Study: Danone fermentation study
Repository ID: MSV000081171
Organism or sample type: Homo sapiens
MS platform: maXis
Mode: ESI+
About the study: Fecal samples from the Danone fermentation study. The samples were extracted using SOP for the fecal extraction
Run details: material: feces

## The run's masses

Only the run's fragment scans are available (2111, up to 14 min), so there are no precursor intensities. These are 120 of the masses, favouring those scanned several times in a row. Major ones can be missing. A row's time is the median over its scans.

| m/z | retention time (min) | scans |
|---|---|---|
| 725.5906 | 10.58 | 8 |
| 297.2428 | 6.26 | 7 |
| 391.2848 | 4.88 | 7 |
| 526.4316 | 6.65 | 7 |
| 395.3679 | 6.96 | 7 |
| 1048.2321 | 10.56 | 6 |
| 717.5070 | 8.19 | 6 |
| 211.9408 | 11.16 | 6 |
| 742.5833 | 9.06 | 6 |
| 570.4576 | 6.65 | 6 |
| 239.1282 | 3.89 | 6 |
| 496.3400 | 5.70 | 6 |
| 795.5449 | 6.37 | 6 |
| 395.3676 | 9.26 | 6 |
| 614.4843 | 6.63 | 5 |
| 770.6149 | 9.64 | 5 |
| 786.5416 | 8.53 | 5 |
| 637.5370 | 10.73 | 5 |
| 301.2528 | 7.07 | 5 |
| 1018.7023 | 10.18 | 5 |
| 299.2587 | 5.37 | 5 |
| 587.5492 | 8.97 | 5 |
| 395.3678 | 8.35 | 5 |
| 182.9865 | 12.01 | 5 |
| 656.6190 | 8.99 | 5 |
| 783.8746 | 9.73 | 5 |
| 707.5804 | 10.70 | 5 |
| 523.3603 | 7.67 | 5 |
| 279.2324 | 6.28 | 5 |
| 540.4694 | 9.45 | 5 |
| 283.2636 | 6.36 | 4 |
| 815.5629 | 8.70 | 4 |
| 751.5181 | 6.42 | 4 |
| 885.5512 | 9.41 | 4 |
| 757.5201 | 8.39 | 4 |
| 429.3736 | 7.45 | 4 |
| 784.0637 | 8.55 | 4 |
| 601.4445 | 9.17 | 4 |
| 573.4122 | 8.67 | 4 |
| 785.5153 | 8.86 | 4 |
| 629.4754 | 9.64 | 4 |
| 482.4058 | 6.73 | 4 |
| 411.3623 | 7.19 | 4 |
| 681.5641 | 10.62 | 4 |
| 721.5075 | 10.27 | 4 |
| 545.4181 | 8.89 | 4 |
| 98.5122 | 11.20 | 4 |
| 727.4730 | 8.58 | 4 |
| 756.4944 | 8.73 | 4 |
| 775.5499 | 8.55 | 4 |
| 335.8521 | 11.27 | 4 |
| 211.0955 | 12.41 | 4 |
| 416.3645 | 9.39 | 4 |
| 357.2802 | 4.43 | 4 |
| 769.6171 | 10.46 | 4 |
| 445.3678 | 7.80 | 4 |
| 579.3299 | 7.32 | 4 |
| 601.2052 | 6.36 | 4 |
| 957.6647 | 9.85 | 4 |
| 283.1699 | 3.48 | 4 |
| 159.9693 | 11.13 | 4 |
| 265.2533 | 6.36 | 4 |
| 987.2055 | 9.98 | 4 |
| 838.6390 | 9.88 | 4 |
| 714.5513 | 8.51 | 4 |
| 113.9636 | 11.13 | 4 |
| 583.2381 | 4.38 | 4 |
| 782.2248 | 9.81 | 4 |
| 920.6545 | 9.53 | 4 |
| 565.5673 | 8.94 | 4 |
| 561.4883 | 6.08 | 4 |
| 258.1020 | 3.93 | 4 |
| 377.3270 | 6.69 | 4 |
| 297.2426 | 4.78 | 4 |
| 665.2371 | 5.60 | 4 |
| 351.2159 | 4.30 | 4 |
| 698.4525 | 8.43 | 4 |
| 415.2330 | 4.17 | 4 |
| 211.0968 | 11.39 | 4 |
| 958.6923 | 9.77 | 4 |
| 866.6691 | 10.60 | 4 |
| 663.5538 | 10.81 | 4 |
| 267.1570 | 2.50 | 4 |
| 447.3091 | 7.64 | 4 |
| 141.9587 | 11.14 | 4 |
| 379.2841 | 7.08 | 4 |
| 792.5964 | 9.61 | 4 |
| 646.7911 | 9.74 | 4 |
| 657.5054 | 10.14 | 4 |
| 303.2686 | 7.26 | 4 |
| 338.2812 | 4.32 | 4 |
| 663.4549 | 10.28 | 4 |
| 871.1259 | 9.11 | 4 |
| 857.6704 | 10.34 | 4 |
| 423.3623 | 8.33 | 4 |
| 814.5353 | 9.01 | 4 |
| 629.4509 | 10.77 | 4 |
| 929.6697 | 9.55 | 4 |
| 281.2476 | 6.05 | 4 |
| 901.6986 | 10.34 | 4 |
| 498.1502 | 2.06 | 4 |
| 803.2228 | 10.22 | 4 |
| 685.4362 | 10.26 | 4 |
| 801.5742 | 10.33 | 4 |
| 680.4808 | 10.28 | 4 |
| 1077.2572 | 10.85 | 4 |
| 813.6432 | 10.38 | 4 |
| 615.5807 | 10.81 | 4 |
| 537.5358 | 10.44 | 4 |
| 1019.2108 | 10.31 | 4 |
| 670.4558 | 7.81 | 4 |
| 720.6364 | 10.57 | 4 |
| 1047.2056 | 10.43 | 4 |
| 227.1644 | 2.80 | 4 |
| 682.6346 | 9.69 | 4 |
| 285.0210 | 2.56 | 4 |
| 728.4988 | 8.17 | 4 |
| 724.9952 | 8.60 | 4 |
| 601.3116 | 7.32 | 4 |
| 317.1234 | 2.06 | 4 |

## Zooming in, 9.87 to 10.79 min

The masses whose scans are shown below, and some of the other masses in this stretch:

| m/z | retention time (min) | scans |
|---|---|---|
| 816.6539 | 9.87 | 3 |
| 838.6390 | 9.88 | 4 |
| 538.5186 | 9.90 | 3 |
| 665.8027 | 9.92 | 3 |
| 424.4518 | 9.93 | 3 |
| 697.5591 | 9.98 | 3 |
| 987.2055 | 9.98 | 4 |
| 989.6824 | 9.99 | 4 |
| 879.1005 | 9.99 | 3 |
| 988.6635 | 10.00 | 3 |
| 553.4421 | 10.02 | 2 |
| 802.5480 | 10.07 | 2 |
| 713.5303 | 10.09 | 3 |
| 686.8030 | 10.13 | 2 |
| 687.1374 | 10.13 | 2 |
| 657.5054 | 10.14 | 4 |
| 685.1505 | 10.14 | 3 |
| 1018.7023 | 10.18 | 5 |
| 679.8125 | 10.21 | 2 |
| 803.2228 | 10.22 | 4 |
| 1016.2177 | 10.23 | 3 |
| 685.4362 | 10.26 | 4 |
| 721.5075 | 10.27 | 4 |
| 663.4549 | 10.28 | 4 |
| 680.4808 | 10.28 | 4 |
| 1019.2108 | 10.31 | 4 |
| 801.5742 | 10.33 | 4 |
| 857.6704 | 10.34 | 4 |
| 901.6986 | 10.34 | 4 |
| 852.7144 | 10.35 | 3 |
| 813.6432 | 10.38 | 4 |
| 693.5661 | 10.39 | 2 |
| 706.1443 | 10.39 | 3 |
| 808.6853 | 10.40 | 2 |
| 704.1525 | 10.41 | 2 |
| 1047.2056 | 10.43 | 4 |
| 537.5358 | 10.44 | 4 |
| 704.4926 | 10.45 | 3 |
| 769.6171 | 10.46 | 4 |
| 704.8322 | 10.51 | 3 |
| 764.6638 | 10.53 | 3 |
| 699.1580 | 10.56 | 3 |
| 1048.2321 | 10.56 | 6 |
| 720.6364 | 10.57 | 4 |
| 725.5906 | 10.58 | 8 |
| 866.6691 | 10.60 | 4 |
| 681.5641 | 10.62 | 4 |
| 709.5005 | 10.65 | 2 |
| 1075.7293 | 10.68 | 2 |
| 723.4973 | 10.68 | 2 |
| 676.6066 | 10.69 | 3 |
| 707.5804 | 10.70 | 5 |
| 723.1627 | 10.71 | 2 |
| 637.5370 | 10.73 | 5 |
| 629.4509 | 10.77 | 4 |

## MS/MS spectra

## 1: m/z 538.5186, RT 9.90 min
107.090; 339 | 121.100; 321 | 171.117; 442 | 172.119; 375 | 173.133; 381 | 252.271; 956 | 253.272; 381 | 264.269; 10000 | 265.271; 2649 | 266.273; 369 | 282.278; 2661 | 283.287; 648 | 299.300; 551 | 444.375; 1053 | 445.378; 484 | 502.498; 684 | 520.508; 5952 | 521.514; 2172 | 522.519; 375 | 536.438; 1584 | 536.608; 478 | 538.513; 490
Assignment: ceramide; Cer 18:1;O2/16:0; C34H67NO3; [M+H]+.
Fragment ions: m/z 171.117 C13H15+; m/z 264.269 C18H34N+; m/z 502.498 C34H64NO+; m/z 520.508 C34H66NO2+; m/z 538.513 precursor

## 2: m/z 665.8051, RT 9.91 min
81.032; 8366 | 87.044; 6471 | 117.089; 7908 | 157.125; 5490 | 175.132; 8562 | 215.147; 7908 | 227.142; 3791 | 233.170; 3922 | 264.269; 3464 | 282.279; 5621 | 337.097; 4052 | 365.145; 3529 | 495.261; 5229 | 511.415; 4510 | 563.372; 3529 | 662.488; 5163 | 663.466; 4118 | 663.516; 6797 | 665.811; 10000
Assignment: Likely inorganic or metal-containing ion. This scan alone may not settle the call. Estimated probability 0.78.

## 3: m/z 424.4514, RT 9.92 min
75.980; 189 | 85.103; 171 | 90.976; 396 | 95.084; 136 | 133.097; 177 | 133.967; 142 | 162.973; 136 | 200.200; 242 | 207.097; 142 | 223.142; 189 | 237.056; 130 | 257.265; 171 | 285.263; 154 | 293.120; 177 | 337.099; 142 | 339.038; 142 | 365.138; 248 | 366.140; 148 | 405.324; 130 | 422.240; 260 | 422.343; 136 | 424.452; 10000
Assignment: Best ion formula, uncertain: C28H58NO+. This scan alone may not settle the call.

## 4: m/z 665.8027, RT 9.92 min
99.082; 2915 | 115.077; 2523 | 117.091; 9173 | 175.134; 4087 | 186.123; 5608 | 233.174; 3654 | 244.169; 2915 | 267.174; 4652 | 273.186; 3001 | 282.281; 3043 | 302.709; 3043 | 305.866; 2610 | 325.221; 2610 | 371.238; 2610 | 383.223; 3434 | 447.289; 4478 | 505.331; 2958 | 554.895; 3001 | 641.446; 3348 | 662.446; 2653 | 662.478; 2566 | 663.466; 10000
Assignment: Likely inorganic or metal-containing ion. This scan alone may not settle the call. Estimated probability 0.78.

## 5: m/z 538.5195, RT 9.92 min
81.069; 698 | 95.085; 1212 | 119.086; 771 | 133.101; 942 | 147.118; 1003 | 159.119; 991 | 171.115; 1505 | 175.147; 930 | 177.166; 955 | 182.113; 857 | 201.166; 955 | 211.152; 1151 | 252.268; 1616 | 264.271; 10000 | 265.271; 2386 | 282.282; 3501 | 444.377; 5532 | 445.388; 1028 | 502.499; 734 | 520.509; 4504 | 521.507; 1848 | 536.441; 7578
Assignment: Ion formula C34H68NO3+; adduct and structure open. This scan alone may not settle the call.

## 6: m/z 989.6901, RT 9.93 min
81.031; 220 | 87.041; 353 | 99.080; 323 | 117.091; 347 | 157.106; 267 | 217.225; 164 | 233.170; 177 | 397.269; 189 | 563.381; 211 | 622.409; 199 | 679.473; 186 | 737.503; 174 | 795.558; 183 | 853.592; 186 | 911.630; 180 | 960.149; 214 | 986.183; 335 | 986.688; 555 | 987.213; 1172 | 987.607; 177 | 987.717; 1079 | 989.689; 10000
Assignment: Low-mass fragments fit 117.091 C6H13O2+, 99.080 C6H11O+. Formula: undetermined. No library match.

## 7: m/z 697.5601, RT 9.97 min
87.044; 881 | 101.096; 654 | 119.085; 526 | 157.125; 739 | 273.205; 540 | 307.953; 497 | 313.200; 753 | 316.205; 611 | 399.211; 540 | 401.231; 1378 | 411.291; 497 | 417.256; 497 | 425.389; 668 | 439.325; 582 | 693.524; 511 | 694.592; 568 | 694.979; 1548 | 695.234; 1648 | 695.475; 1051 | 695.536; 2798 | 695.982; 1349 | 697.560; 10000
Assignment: Low-mass fragments fit 119.085 C9H11+, 101.096 C6H13O+, 87.044 C4H7O2+. Formula: undetermined. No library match.

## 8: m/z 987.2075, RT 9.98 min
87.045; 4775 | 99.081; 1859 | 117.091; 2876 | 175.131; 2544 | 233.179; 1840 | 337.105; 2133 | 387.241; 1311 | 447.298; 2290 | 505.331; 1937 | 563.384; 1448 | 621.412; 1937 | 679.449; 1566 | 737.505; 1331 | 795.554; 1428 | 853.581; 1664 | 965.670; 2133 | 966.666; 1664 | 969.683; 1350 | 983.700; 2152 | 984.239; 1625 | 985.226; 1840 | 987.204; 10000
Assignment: Low-mass fragments fit 117.091 C6H13O2+, 87.045 C4H7O2+. Formula: undetermined. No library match.

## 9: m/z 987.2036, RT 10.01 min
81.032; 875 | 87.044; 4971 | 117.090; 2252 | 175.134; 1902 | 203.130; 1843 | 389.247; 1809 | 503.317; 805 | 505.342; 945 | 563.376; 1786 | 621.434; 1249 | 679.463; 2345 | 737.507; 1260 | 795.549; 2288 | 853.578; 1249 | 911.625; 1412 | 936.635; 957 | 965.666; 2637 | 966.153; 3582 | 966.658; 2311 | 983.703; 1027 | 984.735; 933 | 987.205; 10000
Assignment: Low-mass fragments fit 87.044 C4H7O2+. Formula: undetermined. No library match.

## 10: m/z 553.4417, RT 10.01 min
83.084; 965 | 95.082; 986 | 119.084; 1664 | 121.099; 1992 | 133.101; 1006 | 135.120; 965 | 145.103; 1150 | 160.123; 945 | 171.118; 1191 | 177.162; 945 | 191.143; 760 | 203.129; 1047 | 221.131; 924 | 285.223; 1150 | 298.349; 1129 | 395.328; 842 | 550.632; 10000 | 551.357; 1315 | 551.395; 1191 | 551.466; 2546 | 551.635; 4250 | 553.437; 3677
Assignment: Low-mass fragments fit 133.101 C10H13+. Formula: undetermined. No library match.

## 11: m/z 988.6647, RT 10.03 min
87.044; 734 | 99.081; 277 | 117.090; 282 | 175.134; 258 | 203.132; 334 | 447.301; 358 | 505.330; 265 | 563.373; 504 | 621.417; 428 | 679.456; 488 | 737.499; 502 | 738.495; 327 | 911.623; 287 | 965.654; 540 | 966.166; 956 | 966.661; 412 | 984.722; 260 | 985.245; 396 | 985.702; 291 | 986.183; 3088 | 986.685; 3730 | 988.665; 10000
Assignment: Low-mass fragments fit 87.044 C4H7O2+. Formula: undetermined. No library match.

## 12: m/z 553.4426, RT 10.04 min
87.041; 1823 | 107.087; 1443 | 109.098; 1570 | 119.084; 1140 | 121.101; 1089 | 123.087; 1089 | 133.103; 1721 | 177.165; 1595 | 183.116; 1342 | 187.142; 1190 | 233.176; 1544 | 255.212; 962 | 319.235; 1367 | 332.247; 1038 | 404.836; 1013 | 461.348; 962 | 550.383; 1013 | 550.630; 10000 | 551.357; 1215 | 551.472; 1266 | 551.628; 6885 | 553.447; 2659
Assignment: Low-mass fragments fit 121.101 C9H13+. Formula: undetermined. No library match.

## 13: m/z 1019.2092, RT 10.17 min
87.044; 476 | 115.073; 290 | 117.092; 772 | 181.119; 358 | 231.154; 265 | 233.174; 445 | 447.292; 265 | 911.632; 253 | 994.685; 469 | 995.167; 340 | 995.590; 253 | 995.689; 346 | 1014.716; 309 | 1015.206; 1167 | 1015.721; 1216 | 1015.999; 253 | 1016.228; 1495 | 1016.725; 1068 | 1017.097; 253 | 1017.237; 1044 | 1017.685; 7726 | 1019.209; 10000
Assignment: Low-mass fragments fit 117.092 C6H13O2+, 87.044 C4H7O2+. Formula: undetermined. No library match.

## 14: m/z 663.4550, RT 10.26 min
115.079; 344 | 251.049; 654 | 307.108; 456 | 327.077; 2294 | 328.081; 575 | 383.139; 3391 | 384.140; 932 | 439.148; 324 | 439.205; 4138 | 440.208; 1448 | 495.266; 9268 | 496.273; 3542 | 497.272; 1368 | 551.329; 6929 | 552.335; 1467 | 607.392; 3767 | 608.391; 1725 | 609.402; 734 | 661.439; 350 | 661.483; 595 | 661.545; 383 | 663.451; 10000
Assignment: Level 2: Tris(2,4-di-tert-butylphenyl)phosphate | C42H63O4P | [M+H]+ | CC(C)(C)c1ccc(OP(=O)(Oc2ccc(C(C)(C)C)cc2C(C)(C)C)Oc2ccc(C(C)(C)C)cc2C(C)(C)C)c(C(C)(C)C)c1.
Fragment ions: m/z 327.077 C18H16O4P+; m/z 439.205 C26H32O4P+; m/z 495.266 C30H40O4P+; m/z 496.273 C30H41O4P+•; m/z 551.329 C34H48O4P+; m/z 607.392 C38H56O4P+; m/z 663.451 precursor

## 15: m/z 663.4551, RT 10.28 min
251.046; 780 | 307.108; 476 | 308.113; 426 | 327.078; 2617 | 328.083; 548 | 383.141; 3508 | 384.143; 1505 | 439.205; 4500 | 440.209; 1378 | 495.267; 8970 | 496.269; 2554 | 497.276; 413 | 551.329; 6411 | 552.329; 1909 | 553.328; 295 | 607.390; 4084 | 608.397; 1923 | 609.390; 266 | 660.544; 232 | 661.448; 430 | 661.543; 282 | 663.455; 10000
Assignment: Neutral formula C42H63O4P ([M+H]+); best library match Tris(2,4-di-tert-butylphenyl)phosphate, SMILES CC(C)(C)c1ccc(OP(=O)(Oc2ccc(C(C)(C)C)cc2C(C)(C)C)Oc2ccc(C(C)(C)C)cc2C(C)(C)C)c(C(C)(C)C)c1.
Fragment ions: m/z 327.078 C18H16O4P+; m/z 383.141 C22H24O4P+; m/z 495.267 C30H40O4P+; m/z 551.329 C34H48O4P+; m/z 607.390 C38H56O4P+; m/z 608.397 C38H57O4P+•; m/z 663.455 precursor

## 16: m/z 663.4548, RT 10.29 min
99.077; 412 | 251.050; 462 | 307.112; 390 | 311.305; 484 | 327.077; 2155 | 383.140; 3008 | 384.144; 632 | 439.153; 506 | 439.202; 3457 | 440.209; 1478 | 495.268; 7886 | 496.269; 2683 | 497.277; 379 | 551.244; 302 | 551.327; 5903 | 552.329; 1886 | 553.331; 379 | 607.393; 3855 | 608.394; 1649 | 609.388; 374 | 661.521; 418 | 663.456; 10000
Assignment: [M+H]+, C42H63O4P, CC(C)(C)c1ccc(OP(=O)(Oc2ccc(C(C)(C)C)cc2C(C)(C)C)Oc2ccc(C(C)(C)C)cc2C(C)(C)C)c(C(C)(C)C)c1, Tris(2,4-di-tert-butylphenyl)phosphate [level 2]. Belongs to Organic phosphoric acids and derivatives.
Fragment ions: m/z 383.140 C22H24O4P+; m/z 439.202 C26H32O4P+; m/z 551.327 C34H48O4P+; m/z 607.393 C38H56O4P+; m/z 663.456 precursor

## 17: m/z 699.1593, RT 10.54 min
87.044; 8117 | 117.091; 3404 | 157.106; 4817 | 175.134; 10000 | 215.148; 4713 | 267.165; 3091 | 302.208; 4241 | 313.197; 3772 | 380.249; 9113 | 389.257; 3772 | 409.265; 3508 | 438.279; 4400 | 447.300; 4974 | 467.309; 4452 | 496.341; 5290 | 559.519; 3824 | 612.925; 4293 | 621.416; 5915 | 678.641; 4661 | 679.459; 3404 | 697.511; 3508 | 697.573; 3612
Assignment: Low-mass fragments fit 117.091 C6H13O2+, 87.044 C4H7O2+. Formula: undetermined. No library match.

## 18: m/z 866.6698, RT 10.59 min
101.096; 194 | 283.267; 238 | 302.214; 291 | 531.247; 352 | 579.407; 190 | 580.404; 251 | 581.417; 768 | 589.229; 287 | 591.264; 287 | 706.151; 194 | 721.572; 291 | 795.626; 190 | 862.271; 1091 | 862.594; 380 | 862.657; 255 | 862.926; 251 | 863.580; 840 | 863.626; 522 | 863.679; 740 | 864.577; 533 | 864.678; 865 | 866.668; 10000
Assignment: Best ion formula, uncertain: C48H93NNaO10+. Another ion of the same compound would help confirm this.

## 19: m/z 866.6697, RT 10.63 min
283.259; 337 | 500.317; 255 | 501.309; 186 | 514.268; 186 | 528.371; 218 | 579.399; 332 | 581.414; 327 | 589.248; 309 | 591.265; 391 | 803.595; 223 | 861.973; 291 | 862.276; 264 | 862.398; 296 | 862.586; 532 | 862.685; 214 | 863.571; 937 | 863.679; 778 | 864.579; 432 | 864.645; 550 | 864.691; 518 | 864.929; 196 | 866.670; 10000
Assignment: Best ion formula, uncertain: C48H93NNaO10+. Another ion of the same compound would help confirm this.

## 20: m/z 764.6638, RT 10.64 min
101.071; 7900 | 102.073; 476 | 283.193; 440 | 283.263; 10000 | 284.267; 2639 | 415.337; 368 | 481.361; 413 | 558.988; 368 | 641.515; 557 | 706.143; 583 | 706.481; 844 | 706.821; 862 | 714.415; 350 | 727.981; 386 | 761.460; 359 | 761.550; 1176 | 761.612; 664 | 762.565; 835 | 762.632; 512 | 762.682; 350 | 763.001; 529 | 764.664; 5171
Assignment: [M+NH4]+ of C43H86O9; a weak lead is CCCCCCCCCCCCCCCC(=O)OCCOCCOCCOCCOCCOCCOCCOCCCCCCCCCCCCC or something close to it.

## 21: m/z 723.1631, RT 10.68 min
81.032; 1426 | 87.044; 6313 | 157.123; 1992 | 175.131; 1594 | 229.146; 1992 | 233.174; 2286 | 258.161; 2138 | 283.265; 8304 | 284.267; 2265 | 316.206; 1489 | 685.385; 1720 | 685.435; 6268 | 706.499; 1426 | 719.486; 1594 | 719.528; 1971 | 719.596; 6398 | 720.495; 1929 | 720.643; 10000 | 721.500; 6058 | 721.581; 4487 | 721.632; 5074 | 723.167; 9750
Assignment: Low-mass fragments fit 157.123 C9H17O2+, 87.044 C4H7O2+. Formula: undetermined. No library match.

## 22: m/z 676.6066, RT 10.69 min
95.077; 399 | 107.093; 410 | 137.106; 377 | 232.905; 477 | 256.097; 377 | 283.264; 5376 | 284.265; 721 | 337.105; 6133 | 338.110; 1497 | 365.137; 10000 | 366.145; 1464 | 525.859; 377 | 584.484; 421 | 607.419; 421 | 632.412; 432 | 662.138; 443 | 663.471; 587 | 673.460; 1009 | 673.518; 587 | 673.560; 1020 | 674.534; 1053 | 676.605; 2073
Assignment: Best ion formula, uncertain: C39H82NO7+.

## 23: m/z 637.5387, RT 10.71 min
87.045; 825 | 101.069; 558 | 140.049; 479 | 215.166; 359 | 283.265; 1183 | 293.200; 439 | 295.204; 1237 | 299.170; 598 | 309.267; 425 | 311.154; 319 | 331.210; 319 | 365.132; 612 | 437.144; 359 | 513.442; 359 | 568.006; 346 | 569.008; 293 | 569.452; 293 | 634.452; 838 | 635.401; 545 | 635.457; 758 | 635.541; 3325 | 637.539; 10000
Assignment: Likely inorganic or metal-containing ion. This scan alone may not settle the call. Estimated probability 0.78.

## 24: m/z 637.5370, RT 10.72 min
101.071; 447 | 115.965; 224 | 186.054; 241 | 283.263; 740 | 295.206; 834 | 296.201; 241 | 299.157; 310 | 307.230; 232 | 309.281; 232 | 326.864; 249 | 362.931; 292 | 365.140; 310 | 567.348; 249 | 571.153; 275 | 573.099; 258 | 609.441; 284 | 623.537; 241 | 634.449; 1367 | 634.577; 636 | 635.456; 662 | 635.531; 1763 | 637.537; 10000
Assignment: Likely inorganic or metal-containing ion. This scan alone may not settle the call. Estimated probability 0.76.

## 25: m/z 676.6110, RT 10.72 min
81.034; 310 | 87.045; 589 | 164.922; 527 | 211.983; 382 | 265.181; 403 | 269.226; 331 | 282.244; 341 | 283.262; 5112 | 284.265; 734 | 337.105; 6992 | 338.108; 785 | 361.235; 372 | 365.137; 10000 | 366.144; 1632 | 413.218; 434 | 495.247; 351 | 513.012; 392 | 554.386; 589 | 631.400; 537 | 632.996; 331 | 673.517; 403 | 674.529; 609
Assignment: Best ion formula, uncertain: C39H82NO7+.

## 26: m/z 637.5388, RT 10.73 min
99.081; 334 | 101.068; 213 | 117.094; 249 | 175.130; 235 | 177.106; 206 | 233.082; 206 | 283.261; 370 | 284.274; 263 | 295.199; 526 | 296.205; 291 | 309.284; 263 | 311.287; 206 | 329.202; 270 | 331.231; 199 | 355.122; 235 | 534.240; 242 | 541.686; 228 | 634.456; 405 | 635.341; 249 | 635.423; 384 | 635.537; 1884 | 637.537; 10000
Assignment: Likely inorganic or metal-containing ion. This scan alone may not settle the call. Estimated probability 0.78.

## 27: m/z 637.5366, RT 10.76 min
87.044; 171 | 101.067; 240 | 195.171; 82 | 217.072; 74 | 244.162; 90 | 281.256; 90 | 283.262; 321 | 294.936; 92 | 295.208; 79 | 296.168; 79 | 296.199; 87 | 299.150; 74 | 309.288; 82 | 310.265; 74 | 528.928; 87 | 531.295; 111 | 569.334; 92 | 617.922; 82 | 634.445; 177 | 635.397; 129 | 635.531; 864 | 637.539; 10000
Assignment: Likely inorganic or metal-containing ion. This scan alone may not settle the call. Estimated probability 0.75.

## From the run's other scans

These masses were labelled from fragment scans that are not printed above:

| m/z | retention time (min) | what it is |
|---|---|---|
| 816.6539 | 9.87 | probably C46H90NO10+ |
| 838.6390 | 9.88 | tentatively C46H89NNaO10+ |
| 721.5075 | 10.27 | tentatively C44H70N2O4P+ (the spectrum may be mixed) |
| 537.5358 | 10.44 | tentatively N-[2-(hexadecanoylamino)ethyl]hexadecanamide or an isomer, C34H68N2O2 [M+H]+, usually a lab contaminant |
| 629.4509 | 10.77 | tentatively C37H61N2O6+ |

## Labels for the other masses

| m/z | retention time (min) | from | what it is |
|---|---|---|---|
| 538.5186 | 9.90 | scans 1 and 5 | Cer 18:1;O2/16:0, C34H67NO3 [M+H]+ |
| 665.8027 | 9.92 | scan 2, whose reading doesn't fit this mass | no label |
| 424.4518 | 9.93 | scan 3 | tentatively C28H58NO+ |
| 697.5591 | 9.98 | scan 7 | no label |
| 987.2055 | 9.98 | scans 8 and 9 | no label |
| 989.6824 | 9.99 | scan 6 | no label |
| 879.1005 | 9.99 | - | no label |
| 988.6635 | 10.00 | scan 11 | no label |
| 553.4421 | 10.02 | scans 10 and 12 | no label |
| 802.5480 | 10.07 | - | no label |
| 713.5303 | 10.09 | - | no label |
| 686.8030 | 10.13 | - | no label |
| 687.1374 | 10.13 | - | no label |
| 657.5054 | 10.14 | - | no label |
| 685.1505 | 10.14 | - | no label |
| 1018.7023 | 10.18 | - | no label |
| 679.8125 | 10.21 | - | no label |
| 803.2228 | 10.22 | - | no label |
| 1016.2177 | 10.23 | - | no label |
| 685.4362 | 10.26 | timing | probably [M+Na]+ of the molecule that gives 663.4549 (putatively Tris(2,4-di-tert-butylphenyl)phosphate), usually a lab contaminant |
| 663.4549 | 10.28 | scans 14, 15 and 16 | putatively Tris(2,4-di-tert-butylphenyl)phosphate, C42H63O4P [M+H]+, usually a lab contaminant |
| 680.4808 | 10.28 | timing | probably [M+NH4]+ of the molecule that gives 663.4549 (putatively Tris(2,4-di-tert-butylphenyl)phosphate), usually a lab contaminant |
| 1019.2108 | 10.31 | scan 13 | no label |
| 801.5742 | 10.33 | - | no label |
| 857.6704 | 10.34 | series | likely an ethoxylated polymer, one of a series with steps of C2H4O |
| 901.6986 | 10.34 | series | likely an ethoxylated polymer, one of a series with steps of C2H4O |
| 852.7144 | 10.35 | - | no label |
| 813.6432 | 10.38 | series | likely an ethoxylated polymer, one of a series with steps of C2H4O |
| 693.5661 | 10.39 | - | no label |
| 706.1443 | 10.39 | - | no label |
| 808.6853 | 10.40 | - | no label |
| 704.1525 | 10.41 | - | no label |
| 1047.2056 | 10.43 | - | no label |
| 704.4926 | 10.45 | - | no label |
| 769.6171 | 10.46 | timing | probably [M+Na]+ of the molecule that gives 764.6638 (C43H86O9), usually a lab contaminant |
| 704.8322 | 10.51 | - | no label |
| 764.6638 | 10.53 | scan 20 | tentatively CCCCCCCCCCCCCCCC(=O)OCCOCCOCCOCCOCCOCCOCCOCCCCCCCCCCCCC or an isomer, C43H86O9 [M+NH4]+, usually a lab contaminant |
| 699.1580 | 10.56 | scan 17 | no label |
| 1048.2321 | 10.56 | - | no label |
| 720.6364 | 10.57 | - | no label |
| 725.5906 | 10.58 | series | likely an ethoxylated polymer, one of a series with steps of C2H4O |
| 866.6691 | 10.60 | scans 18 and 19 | tentatively C48H93NNaO10+ |
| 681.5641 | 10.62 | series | likely an ethoxylated polymer, one of a series with steps of C2H4O |
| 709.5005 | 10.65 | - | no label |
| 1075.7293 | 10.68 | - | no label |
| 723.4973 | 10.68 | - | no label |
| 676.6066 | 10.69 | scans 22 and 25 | tentatively C39H82NO7+ |
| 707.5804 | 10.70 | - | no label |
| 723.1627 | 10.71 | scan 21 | no label |
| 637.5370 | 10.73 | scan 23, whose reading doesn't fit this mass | likely an ethoxylated polymer, one of a series with steps of C2H4O |

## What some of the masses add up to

- At 10.28 min, 3 masses probably come from one molecule, putatively Tris(2,4-di-tert-butylphenyl)phosphate (C42H63O4P), usually a lab contaminant: 663.4549 [M+H]+, 685.4362 [M+Na]+ and 680.4808 [M+NH4]+.
- At 10.53 min, 2 masses probably come from one molecule, tentatively CCCCCCCCCCCCCCCC(=O)OCCOCCOCCOCCOCCOCCOCCOCCCCCCCCCCCCC or an isomer (C43H86O9), usually a lab contaminant: 764.6638 [M+NH4]+ and 769.6171 [M+Na]+.